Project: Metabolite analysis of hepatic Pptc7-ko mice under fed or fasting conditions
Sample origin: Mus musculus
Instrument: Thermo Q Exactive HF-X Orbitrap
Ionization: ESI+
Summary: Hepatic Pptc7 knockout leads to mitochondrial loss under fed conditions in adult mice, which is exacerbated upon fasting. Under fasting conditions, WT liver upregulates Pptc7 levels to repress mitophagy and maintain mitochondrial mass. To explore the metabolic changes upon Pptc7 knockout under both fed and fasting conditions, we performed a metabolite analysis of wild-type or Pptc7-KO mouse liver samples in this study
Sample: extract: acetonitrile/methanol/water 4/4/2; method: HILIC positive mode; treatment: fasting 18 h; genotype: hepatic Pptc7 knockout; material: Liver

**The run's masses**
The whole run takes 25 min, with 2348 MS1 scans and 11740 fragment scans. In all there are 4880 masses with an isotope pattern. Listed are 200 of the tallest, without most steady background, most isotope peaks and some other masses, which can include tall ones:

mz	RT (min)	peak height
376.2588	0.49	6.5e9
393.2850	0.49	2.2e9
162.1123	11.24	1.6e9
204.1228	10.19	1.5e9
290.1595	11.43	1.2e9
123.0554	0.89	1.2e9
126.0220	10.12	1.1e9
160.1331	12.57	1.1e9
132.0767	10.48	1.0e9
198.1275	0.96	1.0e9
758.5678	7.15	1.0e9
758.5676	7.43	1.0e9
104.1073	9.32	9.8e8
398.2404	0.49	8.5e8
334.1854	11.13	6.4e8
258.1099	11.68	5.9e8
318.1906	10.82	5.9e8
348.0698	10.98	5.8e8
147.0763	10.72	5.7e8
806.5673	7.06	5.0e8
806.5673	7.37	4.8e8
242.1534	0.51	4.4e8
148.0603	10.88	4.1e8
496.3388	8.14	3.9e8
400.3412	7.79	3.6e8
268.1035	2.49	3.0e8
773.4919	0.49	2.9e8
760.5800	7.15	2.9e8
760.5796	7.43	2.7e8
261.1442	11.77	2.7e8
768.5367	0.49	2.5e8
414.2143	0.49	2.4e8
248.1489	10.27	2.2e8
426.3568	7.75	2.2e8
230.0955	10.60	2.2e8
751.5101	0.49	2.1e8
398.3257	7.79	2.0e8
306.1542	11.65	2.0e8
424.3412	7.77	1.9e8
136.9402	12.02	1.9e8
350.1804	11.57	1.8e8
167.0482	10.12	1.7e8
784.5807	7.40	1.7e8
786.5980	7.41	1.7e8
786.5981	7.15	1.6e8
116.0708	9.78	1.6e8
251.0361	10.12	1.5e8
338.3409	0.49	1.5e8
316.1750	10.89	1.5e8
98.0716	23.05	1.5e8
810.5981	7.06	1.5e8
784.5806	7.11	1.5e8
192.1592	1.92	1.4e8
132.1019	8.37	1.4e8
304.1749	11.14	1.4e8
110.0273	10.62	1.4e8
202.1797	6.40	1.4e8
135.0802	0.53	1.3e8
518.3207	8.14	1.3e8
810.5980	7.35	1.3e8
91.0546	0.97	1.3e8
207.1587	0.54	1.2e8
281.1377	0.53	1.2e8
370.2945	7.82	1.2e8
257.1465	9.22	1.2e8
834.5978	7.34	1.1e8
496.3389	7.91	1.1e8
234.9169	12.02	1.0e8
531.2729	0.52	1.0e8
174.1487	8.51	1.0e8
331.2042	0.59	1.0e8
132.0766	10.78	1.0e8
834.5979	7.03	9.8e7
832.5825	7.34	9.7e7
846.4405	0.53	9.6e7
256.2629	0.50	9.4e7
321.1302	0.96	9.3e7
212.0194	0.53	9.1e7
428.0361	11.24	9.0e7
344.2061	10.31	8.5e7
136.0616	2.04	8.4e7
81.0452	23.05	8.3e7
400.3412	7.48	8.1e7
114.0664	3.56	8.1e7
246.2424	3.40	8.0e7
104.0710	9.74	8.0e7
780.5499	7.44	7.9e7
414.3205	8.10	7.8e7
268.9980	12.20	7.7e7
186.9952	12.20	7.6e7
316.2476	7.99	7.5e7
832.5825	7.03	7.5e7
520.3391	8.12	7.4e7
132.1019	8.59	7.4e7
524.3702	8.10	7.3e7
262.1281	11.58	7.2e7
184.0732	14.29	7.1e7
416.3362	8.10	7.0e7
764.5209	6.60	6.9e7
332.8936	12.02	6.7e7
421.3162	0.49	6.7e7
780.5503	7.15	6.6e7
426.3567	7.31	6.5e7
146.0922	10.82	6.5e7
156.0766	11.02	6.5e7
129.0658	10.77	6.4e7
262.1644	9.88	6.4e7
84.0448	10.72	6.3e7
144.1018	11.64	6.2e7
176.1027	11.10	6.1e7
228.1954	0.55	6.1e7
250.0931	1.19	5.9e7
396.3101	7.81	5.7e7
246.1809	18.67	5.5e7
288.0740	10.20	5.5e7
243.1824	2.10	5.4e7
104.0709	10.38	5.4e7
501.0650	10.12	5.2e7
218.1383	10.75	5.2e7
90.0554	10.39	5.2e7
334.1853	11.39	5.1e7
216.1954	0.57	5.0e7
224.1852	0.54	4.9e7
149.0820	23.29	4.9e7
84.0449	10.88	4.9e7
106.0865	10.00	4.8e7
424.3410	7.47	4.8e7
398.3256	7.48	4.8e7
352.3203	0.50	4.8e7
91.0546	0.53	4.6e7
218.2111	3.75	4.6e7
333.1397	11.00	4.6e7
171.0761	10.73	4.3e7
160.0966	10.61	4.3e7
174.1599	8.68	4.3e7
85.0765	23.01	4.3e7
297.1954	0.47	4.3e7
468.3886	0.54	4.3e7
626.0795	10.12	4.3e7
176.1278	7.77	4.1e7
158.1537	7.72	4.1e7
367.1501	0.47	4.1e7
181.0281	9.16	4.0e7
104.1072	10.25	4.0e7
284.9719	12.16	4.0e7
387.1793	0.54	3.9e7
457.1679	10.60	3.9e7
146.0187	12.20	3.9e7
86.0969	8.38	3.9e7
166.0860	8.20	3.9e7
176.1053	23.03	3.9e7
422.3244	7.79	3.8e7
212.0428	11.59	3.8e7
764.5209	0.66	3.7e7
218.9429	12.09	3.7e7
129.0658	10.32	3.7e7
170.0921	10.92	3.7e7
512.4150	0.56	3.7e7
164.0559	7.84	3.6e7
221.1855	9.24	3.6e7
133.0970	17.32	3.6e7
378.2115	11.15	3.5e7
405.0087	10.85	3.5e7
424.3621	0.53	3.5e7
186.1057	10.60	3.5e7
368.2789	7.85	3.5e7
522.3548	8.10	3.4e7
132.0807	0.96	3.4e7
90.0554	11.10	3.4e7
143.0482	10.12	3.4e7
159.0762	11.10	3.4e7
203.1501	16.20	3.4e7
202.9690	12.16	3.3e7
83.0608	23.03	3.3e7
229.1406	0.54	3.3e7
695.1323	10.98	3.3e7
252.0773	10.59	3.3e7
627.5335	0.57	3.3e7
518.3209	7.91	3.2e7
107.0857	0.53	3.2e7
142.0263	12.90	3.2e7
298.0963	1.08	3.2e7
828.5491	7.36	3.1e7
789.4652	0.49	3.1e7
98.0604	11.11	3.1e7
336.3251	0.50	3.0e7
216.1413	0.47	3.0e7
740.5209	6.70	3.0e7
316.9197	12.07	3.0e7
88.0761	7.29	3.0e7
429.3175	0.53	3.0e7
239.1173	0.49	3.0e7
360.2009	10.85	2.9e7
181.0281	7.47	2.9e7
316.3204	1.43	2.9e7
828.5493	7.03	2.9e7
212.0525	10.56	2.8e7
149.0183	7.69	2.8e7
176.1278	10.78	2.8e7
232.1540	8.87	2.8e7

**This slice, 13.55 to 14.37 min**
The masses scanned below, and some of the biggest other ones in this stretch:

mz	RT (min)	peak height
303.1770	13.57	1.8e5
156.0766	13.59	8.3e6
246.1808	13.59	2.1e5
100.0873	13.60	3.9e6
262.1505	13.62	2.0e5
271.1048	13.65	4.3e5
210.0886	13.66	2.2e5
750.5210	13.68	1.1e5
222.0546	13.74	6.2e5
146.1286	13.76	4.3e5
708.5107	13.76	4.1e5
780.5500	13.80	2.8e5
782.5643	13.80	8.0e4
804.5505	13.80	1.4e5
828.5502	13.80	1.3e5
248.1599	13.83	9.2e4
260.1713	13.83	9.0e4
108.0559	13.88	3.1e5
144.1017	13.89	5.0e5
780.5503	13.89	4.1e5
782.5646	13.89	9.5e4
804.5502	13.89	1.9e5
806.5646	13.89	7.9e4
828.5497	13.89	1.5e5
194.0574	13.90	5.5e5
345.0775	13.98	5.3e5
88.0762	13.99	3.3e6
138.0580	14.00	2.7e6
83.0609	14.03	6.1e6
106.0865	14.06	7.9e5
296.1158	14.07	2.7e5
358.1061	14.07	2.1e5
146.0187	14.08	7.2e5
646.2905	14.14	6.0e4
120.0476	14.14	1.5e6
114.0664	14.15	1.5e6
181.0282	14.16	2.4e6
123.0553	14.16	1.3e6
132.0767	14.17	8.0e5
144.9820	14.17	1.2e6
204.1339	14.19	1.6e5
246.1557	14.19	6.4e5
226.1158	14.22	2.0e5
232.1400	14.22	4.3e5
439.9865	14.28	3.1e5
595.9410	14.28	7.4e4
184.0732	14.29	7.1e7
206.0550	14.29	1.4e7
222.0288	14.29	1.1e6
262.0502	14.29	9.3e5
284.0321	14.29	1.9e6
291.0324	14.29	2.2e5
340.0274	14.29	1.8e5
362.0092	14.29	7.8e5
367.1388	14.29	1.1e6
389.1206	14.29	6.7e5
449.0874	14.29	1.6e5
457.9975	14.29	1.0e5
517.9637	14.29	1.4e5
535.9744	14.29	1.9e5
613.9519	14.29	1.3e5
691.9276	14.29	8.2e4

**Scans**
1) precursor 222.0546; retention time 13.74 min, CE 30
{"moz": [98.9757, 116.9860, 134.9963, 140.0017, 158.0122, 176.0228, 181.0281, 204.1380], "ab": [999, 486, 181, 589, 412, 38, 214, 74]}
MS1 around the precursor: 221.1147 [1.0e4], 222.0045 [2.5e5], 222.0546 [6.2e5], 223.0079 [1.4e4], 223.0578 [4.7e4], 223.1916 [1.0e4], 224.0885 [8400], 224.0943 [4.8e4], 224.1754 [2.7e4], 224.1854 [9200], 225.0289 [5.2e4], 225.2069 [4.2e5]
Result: Likely calcium adduct ion: CaC8H12N3O2+.

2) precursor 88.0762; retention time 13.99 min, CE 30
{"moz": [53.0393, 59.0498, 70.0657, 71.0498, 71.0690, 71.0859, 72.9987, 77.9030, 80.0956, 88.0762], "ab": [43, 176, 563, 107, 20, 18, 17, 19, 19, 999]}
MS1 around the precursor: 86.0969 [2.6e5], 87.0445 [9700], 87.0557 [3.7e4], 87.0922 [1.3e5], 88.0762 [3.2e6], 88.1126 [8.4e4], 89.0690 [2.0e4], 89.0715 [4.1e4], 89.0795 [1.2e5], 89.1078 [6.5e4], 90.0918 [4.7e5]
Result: C4H10NO+; most likely C4H9NO as [M+H]+. No structure assigned.
Peak assignments: 88.0762 C4H10NO+ (precursor) | 71.0498 C4H7O+ loss of NH3 | 70.0657 C4H8N+ loss of H2O | 59.0498 C3H7O+ loss of CH3N | 53.0393 C4H5+ loss of H2O + NH3
Ranked candidates for C4H9NO [M+H]+: 3-aminobut-3-en-2-ol, C=C(N)C(C)O: 0.12 | 1-aminobut-3-en-1-ol, C=CCC(N)O: 0.04 | 2-methylazetidin-2-ol, CC1(O)CCN1: 0.04 | not listed: 0.80

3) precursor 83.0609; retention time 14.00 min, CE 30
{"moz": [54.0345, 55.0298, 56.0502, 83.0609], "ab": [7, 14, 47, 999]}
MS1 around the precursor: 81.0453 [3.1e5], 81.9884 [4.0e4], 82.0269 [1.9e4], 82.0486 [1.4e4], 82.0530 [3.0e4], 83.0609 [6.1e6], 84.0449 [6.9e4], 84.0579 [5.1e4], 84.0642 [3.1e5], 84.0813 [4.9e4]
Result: Ion formula probably C4H7N2+. Class: Azoles.
Peak assignments: 83.0609 C4H7N2+ (precursor) | 56.0502 C3H6N+ loss of HCN | 55.0298 C2H3N2+ loss of C2H4 | 54.0345 C3H4N+ loss of CH3N
Ranked candidates for C4H6N2 [M+H]+: Fomepizole, Cc1cn[nH]c1: 0.32 | 4-methylimidazole, Cc1cnc[nH]1: 0.12 | 1-Methylimidazole, Cn1ccnc1: 0.04 | 2-Methylimidazole, Cc1ncc[nH]1: 0.04 | not listed: 0.48

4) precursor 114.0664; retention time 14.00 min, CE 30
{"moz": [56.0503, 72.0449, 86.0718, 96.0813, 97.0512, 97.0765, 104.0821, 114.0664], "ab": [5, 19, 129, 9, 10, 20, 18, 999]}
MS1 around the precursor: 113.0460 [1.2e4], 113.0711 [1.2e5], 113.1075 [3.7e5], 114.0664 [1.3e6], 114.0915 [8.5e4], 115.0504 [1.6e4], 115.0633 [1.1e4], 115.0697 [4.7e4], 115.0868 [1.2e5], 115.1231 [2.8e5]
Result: Tentatively Creatinine, CN1CC(=O)NC1=N or a related isomer (C4H7N3O, [M+H]+). Class: Carboxylic acids and derivatives.
Peak assignments: 114.0664 C4H8N3O+ (precursor) | 86.0718 C3H8N3+ loss of CO | 72.0449 C3H6NO+ loss of CH2N2 | 56.0503 C3H6N+ loss of CH2N2O
Ranked candidates: Creatinine, CN1CC(=O)NC1=N as [M+H]+: 0.38 | Creatine, CN(CC(=O)O)C(=N)N as [M+H-H2O]+: 0.07 | not listed: 0.55

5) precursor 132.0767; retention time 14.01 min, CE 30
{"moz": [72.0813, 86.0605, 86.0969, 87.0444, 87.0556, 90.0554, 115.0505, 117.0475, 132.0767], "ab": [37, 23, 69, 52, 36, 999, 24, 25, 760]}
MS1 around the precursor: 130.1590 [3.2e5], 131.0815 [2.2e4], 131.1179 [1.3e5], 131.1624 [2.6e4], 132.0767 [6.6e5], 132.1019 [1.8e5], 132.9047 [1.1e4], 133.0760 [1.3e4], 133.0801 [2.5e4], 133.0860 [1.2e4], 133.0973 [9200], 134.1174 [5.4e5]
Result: [M+H]+ of C4H9N3O2, probably Creatine, CN(CC(=O)O)C(=N)N. Class: Carboxylic acids and derivatives.
Peak assignments: 132.0767 C4H10N3O2+ (precursor) | 90.0554 C3H8NO2+ loss of CH2N2
Ranked candidates for C4H9N3O2 [M+H]+: Creatine, CN(CC(=O)O)C(=N)N: 0.87 | not listed: 0.13

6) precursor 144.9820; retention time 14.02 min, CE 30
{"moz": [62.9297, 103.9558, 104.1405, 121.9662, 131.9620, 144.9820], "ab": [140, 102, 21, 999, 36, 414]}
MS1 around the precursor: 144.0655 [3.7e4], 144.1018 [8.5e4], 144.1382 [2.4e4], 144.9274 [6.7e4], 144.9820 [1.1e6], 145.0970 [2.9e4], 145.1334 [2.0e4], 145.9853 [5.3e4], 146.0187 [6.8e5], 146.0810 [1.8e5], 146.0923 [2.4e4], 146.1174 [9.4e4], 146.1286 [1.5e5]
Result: Reads as inorganic or metal-containing ion.

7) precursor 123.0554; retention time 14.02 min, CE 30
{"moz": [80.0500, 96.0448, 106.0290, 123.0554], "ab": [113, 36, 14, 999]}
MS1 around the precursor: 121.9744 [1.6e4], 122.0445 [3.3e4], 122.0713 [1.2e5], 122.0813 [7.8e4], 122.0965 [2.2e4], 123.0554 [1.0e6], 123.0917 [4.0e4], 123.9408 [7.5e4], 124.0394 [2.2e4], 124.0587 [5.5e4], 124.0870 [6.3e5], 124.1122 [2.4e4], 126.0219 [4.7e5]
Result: [M+H]+ of C6H6N2O, probably Nicotinamide, NC(=O)c1cccnc1.
Peak assignments: 123.0554 C6H7N2O+ (precursor) | 106.0290 C6H4NO+ loss of NH3 | 96.0448 C5H6NO+ loss of HCN | 80.0500 C5H6N+ loss of HNCO
Ranked candidates for C6H6N2O [M+H]+: Nicotinamide, NC(=O)c1cccnc1: 0.73 | not listed: 0.27

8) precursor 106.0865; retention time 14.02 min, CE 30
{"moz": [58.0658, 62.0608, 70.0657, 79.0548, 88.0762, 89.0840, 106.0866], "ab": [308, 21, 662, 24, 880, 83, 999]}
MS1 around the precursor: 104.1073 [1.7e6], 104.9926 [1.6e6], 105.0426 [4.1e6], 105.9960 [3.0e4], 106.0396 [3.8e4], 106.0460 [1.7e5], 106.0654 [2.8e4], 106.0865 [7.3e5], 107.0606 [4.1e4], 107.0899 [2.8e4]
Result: Tentatively Diethanolamine, OCCNCCO (C4H11NO2, [M+H]+).
Peak assignments: 106.0866 C4H12NO2+ (precursor) | 88.0762 C4H10NO+ loss of H2O | 70.0657 C4H8N+ loss of 2 H2O | 58.0658 C3H8N+ loss of CH4O2
Ranked candidates for C4H11NO2 [M+H]+: Diethanolamine, OCCNCCO: 0.62 | not listed: 0.38

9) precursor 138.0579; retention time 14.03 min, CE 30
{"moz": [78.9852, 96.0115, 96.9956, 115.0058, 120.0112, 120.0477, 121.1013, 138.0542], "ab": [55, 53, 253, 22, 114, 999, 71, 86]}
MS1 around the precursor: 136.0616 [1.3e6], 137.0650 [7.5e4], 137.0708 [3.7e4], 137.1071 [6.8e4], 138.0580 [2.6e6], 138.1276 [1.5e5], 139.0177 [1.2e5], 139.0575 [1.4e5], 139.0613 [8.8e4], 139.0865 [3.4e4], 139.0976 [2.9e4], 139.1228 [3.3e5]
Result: Neutral losses: H2O to 120.0477. Tentative formulas, best first: C4H12NO2S+ 0.81. The first would be C4H11NO2S as [M+H]+. If C4H12NO2S+: fragment formulas: 120.0477 C4H10NOS+, 96.0115 CH6NO2S+, 78.9852 CH3O2S+. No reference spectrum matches.

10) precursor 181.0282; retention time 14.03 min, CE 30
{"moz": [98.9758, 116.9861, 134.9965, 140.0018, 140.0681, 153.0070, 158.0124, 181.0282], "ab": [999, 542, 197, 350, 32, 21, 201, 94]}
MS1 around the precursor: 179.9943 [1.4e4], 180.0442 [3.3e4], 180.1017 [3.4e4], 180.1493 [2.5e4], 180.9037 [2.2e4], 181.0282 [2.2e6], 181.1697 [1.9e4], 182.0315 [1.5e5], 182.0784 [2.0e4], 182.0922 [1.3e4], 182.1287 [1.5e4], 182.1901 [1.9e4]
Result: Likely calcium adduct ion: CaC6H9N2O2+.

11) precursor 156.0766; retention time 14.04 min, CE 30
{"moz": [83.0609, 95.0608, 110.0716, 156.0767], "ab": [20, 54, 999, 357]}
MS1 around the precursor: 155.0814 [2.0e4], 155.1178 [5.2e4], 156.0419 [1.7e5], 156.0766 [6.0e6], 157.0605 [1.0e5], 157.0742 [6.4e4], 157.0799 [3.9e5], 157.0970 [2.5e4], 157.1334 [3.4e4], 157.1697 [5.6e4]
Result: [M+H]+ of C6H9N3O2, probably histidine, NC(Cc1c[nH]cn1)C(=O)O.
Peak assignments: 156.0767 C6H10N3O2+ (precursor) | 110.0716 C5H8N3+ histidine immonium | 95.0608 C5H7N2+ loss of CH3NO2
Ranked candidates for C6H9N3O2 [M+H]+: histidine, NC(Cc1c[nH]cn1)C(=O)O: 0.73 | not listed: 0.27

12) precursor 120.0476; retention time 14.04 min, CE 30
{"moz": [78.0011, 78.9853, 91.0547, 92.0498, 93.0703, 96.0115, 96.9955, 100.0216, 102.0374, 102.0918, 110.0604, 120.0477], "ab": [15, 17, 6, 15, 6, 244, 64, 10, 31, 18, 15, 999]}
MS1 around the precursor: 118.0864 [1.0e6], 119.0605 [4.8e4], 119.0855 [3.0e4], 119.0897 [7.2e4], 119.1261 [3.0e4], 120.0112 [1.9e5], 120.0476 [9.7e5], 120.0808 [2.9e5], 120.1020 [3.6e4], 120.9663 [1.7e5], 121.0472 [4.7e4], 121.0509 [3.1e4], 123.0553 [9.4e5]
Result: Neutral losses: H2O to 102.0374. No formula scored well. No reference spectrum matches.

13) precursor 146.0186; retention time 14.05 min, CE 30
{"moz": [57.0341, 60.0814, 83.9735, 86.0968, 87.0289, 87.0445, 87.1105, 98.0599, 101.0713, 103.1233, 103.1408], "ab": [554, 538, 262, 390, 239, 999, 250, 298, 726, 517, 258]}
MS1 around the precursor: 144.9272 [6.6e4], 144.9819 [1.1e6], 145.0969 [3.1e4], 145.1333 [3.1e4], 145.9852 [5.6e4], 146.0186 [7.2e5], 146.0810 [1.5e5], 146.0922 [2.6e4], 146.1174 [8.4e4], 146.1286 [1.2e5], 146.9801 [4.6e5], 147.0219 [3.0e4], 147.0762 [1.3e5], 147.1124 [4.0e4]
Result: No formula scored well. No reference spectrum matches.

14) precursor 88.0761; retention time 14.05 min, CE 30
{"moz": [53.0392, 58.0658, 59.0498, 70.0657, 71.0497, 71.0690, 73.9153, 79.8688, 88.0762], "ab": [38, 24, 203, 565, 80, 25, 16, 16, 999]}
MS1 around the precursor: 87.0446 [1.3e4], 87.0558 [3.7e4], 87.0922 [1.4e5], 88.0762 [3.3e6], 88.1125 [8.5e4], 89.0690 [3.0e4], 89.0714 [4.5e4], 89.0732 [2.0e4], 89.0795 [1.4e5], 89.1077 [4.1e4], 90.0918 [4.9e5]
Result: C4H10NO+; most likely C4H9NO as [M+H]+. No structure assigned.
Peak assignments: 88.0762 C4H10NO+ (precursor) | 71.0497 C4H7O+ loss of NH3 | 70.0657 C4H8N+ loss of H2O | 59.0498 C3H7O+ loss of CH3N | 58.0658 C3H8N+ loss of CH2O | 53.0392 C4H5+ loss of H2O + NH3
Ranked candidates for C4H9NO [M+H]+: 3-aminobut-3-en-2-ol, C=C(N)C(C)O: 0.12 | 1-aminobut-3-en-1-ol, C=CCC(N)O: 0.04 | 2-methylazetidin-2-ol, CC1(O)CCN1: 0.04 | not listed: 0.80

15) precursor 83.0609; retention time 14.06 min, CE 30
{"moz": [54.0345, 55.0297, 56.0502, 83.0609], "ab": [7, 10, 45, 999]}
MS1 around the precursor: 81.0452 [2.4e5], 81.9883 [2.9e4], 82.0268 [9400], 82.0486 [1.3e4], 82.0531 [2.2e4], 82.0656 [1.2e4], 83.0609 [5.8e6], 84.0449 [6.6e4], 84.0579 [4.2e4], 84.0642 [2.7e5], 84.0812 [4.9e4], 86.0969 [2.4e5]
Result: Ion formula probably C4H7N2+.
Peak assignments: 83.0609 C4H7N2+ (precursor) | 56.0502 C3H6N+ loss of HCN | 55.0297 C2H3N2+ loss of C2H4 | 54.0345 C3H4N+ loss of CH3N
Ranked candidates for C4H6N2 [M+H]+: Fomepizole, Cc1cn[nH]c1: 0.32 | 4-methylimidazole, Cc1cnc[nH]1: 0.12 | 1-Methylimidazole, Cn1ccnc1: 0.04 | 2-Methylimidazole, Cc1ncc[nH]1: 0.04 | not listed: 0.48

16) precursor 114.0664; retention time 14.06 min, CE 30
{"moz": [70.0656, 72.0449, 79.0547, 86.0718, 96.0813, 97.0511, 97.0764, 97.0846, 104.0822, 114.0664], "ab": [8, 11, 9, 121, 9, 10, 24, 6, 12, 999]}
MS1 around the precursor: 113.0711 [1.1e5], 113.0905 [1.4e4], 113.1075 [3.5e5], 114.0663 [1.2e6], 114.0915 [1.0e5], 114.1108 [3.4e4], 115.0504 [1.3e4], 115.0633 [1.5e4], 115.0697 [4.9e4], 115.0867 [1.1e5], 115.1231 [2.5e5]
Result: Tentatively Creatinine, CN1CC(=O)NC1=N or a related isomer (C4H7N3O, [M+H]+).
Peak assignments: 114.0664 C4H8N3O+ (precursor) | 86.0718 C3H8N3+ loss of CO | 72.0449 C3H6NO+ loss of CH2N2
Ranked candidates: Creatinine, CN1CC(=O)NC1=N as [M+H]+: 0.38 | Creatine, CN(CC(=O)O)C(=N)N as [M+H-H2O]+: 0.07 | not listed: 0.55

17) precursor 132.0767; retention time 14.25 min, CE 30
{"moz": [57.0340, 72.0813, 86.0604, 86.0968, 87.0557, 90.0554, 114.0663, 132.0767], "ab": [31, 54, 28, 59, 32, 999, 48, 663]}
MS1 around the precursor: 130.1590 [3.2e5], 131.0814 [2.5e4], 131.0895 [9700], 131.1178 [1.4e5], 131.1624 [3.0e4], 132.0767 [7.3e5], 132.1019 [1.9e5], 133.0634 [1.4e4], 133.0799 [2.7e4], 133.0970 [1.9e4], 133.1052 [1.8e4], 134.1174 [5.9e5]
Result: [M+H]+ of C4H9N3O2, probably Creatine, CN(CC(=O)O)C(=N)N. Class: Carboxylic acids and derivatives.
Peak assignments: 132.0767 C4H10N3O2+ (precursor) | 114.0663 C4H8N3O+ loss of H2O | 90.0554 C3H8NO2+ loss of CH2N2
Ranked candidates for C4H9N3O2 [M+H]+: Creatine, CN(CC(=O)O)C(=N)N: 0.87 | not listed: 0.13

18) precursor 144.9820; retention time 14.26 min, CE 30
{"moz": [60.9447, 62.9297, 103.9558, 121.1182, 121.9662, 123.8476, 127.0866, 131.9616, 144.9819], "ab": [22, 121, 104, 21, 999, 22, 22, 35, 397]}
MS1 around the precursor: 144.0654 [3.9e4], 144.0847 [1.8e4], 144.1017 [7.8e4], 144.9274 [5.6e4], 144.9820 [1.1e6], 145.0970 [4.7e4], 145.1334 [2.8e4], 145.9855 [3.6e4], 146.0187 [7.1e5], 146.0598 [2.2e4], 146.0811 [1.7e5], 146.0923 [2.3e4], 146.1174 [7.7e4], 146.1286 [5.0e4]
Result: Reads as inorganic or metal-containing ion.

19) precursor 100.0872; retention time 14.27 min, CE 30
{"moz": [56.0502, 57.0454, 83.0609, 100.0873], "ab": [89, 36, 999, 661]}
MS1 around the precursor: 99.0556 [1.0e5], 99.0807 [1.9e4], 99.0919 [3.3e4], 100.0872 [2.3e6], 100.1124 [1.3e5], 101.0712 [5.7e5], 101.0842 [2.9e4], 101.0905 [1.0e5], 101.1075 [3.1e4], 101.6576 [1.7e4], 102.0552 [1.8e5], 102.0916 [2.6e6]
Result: C4H10N3+; most likely C4H9N3 as [M+H]+. No structure assigned.
Peak assignments: 100.0873 C4H10N3+ (precursor) | 83.0609 C4H7N2+ loss of NH3 | 56.0502 C3H6N+ loss of CH4N2

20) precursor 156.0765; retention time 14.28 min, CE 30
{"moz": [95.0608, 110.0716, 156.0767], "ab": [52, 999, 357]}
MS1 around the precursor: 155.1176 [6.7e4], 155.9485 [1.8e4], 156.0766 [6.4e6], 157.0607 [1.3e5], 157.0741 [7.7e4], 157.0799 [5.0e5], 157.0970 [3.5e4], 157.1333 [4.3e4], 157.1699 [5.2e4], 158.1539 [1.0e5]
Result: [M+H]+ of C6H9N3O2, probably histidine, NC(Cc1c[nH]cn1)C(=O)O.
Peak assignments: 156.0767 C6H10N3O2+ (precursor) | 110.0716 C5H8N3+ histidine immonium | 95.0608 C5H7N2+ loss of CH3NO2
Ranked candidates for C6H9N3O2 [M+H]+: histidine, NC(Cc1c[nH]cn1)C(=O)O: 0.73 | not listed: 0.27

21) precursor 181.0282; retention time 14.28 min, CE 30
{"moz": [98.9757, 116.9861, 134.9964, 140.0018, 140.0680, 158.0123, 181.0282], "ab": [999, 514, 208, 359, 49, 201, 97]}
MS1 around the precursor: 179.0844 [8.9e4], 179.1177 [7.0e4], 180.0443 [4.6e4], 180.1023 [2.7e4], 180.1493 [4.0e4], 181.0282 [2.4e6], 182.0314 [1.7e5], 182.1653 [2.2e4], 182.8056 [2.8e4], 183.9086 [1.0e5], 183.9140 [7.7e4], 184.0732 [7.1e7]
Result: Likely calcium adduct ion: CaC6H9N2O2+.

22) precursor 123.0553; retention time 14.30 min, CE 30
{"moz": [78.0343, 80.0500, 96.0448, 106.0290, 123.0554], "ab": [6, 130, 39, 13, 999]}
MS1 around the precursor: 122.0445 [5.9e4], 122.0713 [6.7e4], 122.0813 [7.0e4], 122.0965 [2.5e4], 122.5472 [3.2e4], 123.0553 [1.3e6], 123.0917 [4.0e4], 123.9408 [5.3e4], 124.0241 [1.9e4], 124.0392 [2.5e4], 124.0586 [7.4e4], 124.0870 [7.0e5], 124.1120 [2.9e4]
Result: Tentatively Nicotinamide, NC(=O)c1cccnc1 (C6H6N2O, [M+H]+). Class: Pyridines and derivatives.
Peak assignments: 123.0554 C6H7N2O+ (precursor) | 106.0290 C6H4NO+ loss of NH3 | 96.0448 C5H6NO+ loss of HCN | 80.0500 C5H6N+ loss of HNCO | 78.0343 C5H4N+ loss of CH3NO
Ranked candidates for C6H6N2O [M+H]+: Nicotinamide, NC(=O)c1cccnc1: 0.65 | not listed: 0.35

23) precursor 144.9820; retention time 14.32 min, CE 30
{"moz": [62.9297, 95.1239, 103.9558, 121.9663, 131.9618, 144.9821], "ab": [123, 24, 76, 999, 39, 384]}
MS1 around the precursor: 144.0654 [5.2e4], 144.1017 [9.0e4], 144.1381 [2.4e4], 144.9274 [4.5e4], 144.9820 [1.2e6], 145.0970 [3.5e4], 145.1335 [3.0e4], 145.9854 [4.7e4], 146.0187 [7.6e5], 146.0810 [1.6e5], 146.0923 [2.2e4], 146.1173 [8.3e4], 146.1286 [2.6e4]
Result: Reads as inorganic or metal-containing ion.

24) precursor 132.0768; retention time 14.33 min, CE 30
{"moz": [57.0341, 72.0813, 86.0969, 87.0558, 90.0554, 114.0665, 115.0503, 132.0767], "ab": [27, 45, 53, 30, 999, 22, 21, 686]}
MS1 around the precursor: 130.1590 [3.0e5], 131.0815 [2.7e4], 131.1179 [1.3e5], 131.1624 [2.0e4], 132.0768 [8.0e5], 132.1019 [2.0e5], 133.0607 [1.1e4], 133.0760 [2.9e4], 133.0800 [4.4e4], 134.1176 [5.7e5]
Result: [M+H]+ of C4H9N3O2, probably Creatine, CN(CC(=O)O)C(=N)N.
Peak assignments: 132.0767 C4H10N3O2+ (precursor) | 90.0554 C3H8NO2+ loss of CH2N2
Ranked candidates for C4H9N3O2 [M+H]+: Creatine, CN(CC(=O)O)C(=N)N: 0.87 | not listed: 0.13

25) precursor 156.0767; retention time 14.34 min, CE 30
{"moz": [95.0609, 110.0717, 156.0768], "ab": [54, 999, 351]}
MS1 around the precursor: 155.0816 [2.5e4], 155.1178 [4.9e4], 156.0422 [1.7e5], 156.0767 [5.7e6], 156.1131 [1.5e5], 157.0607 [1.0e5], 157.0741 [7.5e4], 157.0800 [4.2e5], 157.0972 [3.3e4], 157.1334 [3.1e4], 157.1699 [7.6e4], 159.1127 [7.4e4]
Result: [M+H]+ of C6H9N3O2, probably histidine, NC(Cc1c[nH]cn1)C(=O)O.
Peak assignments: 156.0768 C6H10N3O2+ (precursor) | 110.0717 C5H8N3+ histidine immonium | 95.0609 C5H7N2+ loss of CH3NO2
Ranked candidates for C6H9N3O2 [M+H]+: histidine, NC(Cc1c[nH]cn1)C(=O)O: 0.73 | not listed: 0.27

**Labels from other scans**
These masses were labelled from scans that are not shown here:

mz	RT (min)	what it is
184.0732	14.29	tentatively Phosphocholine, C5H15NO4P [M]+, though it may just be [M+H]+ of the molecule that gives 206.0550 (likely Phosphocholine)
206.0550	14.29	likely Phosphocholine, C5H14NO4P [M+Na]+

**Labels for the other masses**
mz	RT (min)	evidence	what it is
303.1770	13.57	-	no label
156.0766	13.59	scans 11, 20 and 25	likely histidine, C6H9N3O2 [M+H]+
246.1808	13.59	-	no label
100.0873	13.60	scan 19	probably C4H9N3 [M+H]+
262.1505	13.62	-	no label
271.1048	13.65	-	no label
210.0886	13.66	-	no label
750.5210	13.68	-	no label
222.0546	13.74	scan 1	probably a calcium adduct ion
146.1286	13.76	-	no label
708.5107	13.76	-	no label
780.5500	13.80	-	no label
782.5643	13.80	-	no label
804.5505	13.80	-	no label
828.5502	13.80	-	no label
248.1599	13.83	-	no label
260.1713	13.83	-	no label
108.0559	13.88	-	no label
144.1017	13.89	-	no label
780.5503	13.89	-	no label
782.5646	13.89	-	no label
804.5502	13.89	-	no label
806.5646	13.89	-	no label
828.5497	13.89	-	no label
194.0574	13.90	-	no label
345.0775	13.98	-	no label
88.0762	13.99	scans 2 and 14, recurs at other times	probably C4H9NO [M+H]+ (perhaps background, or a peak's tail)
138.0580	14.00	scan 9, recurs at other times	no label (perhaps background, or a peak's tail)
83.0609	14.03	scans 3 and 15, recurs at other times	tentatively C4H7N2+ (perhaps background, or a peak's tail)
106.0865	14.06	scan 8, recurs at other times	tentatively Diethanolamine, C4H11NO2 [M+H]+, usually a lab contaminant (perhaps background, or a peak's tail)
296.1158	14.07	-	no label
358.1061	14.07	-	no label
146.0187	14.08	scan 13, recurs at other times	no label (perhaps background, or a peak's tail)
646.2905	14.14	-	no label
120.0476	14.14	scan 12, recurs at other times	no label (perhaps background, or a peak's tail)
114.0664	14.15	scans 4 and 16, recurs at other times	tentatively Creatinine or an isomer, C4H7N3O [M+H]+ (perhaps background, or a peak's tail)
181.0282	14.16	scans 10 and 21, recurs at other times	probably a calcium adduct ion (perhaps background, or a peak's tail)
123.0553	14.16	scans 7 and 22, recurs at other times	likely Nicotinamide, C6H6N2O [M+H]+ (perhaps background, or a peak's tail)
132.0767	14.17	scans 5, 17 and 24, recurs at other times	likely Creatine, C4H9N3O2 [M+H]+ (perhaps background, or a peak's tail)
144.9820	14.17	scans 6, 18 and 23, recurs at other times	probably an inorganic or metal-containing ion (perhaps background, or a peak's tail)
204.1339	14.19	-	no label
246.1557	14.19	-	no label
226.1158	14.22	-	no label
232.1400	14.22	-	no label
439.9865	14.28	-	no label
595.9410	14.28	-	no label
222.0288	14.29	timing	probably [M+K]+ of the molecule that gives 206.0550 (likely Phosphocholine)
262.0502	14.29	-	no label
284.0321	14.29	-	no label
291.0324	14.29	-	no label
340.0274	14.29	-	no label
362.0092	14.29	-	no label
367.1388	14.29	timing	probably [2M+H]+ of the molecule that gives 206.0550 (likely Phosphocholine)
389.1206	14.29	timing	probably [2M+Na]+ of the molecule that gives 206.0550 (likely Phosphocholine)
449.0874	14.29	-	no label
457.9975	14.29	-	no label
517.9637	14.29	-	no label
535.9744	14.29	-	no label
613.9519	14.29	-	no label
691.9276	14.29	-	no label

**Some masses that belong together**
- At 14.29 min, 4 masses probably come from one molecule, likely Phosphocholine (C5H14NO4P): 206.0550 [M+Na]+, 222.0288 [M+K]+, 367.1388 [2M+H]+ and 389.1206 [2M+Na]+.